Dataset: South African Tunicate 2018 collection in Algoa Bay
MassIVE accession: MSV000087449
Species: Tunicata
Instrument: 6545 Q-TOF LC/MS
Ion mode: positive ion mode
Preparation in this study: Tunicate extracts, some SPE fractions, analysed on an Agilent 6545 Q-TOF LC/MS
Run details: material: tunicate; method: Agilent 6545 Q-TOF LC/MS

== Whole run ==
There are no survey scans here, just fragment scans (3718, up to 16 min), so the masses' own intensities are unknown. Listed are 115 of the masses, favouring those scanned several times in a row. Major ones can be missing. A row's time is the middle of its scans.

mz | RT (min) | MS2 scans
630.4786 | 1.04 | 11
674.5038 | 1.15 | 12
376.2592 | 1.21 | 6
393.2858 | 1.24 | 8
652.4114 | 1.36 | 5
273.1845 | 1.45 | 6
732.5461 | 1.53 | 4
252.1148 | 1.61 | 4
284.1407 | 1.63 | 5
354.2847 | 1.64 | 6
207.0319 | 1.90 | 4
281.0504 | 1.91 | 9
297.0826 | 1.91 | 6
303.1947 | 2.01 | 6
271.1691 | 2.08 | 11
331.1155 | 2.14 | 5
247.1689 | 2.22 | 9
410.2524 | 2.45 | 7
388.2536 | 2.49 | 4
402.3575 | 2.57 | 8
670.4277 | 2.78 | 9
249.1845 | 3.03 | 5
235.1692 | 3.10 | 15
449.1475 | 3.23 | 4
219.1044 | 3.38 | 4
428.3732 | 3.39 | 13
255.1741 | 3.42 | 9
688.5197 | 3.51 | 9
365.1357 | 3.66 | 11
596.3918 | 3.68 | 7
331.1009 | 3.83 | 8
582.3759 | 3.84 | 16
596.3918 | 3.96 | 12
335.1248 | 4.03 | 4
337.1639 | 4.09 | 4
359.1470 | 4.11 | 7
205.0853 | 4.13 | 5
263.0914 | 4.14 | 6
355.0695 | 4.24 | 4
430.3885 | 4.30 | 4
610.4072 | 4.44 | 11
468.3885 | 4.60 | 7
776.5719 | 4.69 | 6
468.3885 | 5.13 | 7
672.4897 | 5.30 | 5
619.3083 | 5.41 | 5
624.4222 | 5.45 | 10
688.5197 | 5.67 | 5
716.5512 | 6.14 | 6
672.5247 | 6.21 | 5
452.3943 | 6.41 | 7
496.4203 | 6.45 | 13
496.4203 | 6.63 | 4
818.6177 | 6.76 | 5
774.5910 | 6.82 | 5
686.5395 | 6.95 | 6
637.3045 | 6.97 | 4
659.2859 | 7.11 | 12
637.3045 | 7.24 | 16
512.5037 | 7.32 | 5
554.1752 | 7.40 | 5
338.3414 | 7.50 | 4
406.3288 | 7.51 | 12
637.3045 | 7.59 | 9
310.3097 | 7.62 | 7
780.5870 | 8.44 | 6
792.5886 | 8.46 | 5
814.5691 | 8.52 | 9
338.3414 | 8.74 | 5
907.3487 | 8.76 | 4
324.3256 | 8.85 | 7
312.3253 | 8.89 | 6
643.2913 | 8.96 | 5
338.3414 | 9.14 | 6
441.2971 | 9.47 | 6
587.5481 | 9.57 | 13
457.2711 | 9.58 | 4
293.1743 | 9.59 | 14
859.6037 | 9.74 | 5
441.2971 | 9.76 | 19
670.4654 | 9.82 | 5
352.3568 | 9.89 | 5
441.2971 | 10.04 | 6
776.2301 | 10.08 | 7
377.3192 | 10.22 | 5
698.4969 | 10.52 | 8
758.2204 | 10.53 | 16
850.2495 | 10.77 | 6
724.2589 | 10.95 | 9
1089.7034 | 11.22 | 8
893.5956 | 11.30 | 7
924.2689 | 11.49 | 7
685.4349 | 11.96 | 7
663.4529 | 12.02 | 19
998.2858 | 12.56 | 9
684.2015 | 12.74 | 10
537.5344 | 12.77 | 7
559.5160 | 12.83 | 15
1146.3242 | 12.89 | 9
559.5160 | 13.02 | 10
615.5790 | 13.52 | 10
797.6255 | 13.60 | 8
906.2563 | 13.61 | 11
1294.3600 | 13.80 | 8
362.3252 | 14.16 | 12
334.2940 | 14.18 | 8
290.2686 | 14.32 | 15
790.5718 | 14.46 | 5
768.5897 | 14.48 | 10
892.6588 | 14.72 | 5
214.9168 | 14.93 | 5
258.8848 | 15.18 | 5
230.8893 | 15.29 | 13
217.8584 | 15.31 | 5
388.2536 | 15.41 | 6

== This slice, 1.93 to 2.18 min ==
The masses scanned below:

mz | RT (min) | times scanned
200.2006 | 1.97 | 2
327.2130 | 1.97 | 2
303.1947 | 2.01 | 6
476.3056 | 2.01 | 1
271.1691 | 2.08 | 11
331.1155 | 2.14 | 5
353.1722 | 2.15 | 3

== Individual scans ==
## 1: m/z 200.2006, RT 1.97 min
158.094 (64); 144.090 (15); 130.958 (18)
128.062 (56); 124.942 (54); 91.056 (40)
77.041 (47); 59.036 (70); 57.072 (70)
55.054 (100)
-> Composition C12H26NO+; not identified further. Much of the strong signal is not assigned to this ion.

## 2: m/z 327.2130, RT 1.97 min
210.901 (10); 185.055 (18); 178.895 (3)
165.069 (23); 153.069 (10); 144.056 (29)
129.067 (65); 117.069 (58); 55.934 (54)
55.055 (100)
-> Low-mass fragments fit 117.069 C9H9+, 55.055 C4H7+.

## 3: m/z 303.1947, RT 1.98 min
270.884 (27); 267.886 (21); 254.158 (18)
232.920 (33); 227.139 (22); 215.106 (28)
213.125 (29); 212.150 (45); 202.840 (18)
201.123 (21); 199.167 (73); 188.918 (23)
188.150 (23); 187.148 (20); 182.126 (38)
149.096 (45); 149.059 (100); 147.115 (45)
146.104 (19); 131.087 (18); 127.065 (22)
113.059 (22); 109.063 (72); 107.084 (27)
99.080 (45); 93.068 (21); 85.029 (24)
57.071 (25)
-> Tentative composition C19H27O3+. Much of the strong signal is not assigned to this ion.

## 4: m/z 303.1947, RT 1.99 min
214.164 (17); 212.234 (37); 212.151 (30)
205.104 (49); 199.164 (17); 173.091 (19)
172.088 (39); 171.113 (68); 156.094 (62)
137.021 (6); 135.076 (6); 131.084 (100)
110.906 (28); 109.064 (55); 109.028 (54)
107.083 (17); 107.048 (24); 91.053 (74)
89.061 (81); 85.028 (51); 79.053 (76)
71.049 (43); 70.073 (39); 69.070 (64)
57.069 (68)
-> Tentative composition C19H27O3+.

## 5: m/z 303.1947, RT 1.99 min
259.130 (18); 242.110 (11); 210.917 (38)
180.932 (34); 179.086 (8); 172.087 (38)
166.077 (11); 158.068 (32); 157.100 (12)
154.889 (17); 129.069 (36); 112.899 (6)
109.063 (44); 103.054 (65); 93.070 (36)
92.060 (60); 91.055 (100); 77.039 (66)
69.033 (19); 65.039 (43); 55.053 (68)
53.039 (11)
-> Composition C19H27O3+; not identified further. This scan alone may not settle the call. Confidence 0.98.
Chance of each structure for C19H26O3 [M+H]+: Allethrin, C=CCC1=C(C)C(OC(=O)C2C(C=C(C)C)C2(C)C)CC1=O: 0.17; CC12C=CC(=O)C=C1C(O)CC1C2CCC2(C)C(O)CCC12: 0.06; C=CCC1=C(C)C(OC(=O)C2C(C(C)=CC)C2(C)C)CC1=O: 0.05; Acetylpanaxydol, C=CC(C#CC#CCC1OC1CCCCCCC)OC(C)=O: 0.03; something else: 0.69
Peak assignments: 53.039 = C4H5+; 65.039 = C5H5+; 69.033 = C4H5O+; 77.039 = C6H5+; 91.055 = C7H7+; 93.070 = C7H9+; 103.054 = C8H7+; 129.069 = C10H9+; 166.077 = C13H10+•

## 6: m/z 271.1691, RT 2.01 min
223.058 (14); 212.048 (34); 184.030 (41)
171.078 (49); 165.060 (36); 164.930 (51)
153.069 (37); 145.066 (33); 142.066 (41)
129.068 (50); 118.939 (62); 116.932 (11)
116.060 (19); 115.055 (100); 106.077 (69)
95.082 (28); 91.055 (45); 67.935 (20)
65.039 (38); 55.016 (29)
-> Likely formula C18H22O2 ([M+H]+, ion C18H23O2+). Much of the strong signal is not assigned to this ion.

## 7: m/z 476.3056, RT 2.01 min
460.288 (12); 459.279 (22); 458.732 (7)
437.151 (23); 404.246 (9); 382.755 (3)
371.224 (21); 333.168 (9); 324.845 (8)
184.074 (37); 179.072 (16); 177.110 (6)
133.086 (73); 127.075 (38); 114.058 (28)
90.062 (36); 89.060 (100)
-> Candidate ion formulas, none certain: C24H46NO6S+, score 0.09. Precursor loses NH3 to 459.279. Low-mass fragments fit 89.060 C4H9O2+.

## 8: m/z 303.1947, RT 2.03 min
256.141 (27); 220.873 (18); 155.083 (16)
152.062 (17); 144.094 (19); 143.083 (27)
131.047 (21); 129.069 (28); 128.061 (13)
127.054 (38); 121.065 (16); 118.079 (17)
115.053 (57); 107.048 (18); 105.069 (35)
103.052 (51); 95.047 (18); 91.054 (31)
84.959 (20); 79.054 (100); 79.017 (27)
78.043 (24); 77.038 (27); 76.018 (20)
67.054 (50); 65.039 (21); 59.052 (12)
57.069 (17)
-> Composition C19H27O3+; not identified further.

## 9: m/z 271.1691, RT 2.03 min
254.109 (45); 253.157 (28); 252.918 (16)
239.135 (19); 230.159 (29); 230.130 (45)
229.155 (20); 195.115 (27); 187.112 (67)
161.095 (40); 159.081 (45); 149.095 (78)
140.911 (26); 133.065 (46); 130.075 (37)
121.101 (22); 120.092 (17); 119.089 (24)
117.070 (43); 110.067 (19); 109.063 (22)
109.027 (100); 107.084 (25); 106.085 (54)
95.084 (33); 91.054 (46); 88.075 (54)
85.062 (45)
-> Tentative composition C18H23O2+.

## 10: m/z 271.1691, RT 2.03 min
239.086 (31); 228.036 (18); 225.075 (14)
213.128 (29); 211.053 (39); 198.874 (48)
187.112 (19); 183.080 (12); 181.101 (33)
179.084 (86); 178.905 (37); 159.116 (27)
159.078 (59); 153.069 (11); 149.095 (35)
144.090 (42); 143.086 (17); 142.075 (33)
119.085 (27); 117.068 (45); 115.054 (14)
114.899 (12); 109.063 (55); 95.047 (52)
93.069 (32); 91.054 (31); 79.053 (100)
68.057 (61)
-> Tentative composition C18H23O2+. Much of the strong signal is not assigned to this ion.

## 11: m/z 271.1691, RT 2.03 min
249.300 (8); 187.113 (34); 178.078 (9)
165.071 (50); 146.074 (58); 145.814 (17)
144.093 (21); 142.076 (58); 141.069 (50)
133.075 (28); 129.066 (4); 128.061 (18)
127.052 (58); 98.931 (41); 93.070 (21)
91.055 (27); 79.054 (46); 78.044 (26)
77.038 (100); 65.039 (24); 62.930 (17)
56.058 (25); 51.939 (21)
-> Likely formula C18H22O2 ([M+H]+, ion C18H23O2+). Much of the strong signal is not assigned to this ion.

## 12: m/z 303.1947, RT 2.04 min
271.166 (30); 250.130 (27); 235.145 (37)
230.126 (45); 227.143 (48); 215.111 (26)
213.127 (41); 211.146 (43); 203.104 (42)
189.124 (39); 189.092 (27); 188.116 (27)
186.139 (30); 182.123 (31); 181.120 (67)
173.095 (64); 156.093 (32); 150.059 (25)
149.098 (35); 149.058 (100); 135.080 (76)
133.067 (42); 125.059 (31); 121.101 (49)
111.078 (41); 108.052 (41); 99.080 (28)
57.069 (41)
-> Composition C19H27O3+; not identified further. This scan alone may not settle the call. Much of the strong signal is not assigned to this ion.

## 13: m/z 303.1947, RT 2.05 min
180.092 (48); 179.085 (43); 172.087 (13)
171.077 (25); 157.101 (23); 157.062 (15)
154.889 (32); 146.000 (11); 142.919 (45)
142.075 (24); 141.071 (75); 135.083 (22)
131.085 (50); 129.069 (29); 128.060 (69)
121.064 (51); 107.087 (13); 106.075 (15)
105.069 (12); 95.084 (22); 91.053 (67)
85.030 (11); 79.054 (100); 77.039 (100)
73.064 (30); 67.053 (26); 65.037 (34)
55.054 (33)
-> Composition C19H27O3+; not identified further.

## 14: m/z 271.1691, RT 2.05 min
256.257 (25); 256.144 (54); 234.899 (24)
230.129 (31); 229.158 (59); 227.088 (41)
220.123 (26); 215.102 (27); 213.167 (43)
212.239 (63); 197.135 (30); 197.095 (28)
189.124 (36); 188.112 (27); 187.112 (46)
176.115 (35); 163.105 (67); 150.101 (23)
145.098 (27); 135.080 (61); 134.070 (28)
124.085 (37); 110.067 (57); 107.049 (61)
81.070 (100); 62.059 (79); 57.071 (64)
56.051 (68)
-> Tentative composition C18H23O2+. Much of the strong signal is not assigned to this ion.

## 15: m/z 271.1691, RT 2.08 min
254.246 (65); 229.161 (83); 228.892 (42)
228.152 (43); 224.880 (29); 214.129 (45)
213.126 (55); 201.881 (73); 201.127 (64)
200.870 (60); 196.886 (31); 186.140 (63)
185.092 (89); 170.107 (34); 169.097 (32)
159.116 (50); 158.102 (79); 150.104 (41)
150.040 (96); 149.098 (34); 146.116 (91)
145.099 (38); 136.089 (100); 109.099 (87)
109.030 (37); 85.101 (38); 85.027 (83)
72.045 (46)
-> Tentative composition C18H23O2+. Much of the strong signal is not assigned to this ion.

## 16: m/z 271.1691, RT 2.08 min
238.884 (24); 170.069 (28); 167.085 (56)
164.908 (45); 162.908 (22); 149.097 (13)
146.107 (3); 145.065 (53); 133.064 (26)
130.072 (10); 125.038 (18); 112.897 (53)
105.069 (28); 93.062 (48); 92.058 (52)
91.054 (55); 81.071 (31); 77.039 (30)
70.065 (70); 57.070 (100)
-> Low-mass fragments fit 149.097 C10H13O+, 105.069 C8H9+, 91.054 C7H7+, 77.039 C6H5+, 70.065 C4H8N+, 57.070 C4H9+.

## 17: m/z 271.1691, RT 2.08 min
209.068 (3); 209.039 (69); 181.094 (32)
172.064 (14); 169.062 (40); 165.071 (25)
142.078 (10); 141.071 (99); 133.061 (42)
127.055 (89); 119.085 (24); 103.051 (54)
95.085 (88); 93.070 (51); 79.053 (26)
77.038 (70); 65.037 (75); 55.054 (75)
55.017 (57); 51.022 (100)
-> Tentative composition C18H23O2+. Confidence 0.68.
Peak assignments: 51.022 = C4H3+; 55.017 = C3H3O+; 55.054 = C4H7+; 77.038 = C6H5+; 79.053 = C6H7+; 93.070 = C7H9+; 95.085 = C7H11+; 119.085 = C9H11+; 127.055 = C10H7+; 142.078 = C11H10+•

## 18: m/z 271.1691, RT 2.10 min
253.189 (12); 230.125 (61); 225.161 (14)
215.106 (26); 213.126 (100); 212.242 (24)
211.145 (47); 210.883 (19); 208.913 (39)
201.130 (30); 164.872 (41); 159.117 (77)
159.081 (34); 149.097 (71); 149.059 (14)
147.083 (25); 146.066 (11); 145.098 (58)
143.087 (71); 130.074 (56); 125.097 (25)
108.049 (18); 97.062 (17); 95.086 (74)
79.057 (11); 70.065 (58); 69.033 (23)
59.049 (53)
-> Precursor loses C4H8 to 215.106. Low-mass fragments fit 159.117 C12H15+, 95.086 C7H11+, 70.065 C4H8N+, 59.049 C3H7O+.

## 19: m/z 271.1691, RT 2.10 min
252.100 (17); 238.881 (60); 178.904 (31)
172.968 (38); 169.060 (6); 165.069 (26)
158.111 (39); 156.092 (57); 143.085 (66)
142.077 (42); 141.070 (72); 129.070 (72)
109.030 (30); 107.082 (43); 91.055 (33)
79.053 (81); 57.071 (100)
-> Tentative composition C18H23O2+.

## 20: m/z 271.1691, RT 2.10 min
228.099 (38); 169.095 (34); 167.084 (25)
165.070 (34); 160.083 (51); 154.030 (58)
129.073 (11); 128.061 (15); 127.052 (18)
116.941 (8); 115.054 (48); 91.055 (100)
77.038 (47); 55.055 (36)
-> Likely formula C18H22O2 ([M+H]+, ion C18H23O2+). Much of the strong signal is not assigned to this ion.

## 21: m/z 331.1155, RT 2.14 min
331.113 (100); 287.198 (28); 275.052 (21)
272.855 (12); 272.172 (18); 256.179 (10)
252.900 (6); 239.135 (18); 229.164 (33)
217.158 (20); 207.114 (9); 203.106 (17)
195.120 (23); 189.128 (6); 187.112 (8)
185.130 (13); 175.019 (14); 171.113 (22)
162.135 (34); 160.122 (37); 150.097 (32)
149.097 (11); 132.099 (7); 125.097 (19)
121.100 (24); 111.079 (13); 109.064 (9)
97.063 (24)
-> Tentative composition C16H20NaO6+.

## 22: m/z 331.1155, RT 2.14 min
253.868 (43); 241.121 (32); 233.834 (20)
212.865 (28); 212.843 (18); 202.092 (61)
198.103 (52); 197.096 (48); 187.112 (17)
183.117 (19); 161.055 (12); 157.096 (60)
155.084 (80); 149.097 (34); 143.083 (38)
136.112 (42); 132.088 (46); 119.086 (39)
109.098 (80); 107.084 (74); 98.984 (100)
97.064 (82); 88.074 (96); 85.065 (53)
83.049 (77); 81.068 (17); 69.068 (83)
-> Tentative composition C16H20NaO6+. Confidence 0.56.
Chance of each structure for C16H20O6 [M+Na]+: diethyl 2-[(2,5-dimethoxyphenyl)methylidene]propanedioate, CCOC(=O)C(=Cc1cc(OC)ccc1OC)C(=O)OCC: 0.18; something else: 0.82
Peak assignments: 83.049 = C5H7O+; 85.065 = C5H9O+; 97.064 = C6H9O+; 119.086 = C9H11+; 149.097 = C10H13O+; 183.117 = C14H15+; 187.112 = C13H15O+; 197.096 = C14H13O+; 198.103 = C14H14O+•

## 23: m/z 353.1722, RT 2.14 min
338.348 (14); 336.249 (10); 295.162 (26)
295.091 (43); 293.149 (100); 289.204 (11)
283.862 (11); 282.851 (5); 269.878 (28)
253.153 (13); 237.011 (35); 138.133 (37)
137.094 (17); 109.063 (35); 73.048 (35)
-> Tentative composition C20H26NaO4+. This scan alone may not settle the call. Much of the strong signal is not assigned to this ion.

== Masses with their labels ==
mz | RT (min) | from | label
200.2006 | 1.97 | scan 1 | probably C12H26NO+ (the spectrum may be mixed)
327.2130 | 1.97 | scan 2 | unknown
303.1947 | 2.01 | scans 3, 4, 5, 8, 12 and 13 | tentatively C19H27O3+ (the spectrum may be mixed)
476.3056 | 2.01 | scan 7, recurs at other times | unknown (perhaps background, or a peak's tail)
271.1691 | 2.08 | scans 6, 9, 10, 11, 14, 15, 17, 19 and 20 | probably C18H22O2 [M+H]+ (the spectrum may be mixed)
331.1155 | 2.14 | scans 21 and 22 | tentatively C16H20NaO6+
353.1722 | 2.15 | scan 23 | tentatively C20H26NaO4+ (the spectrum may be mixed)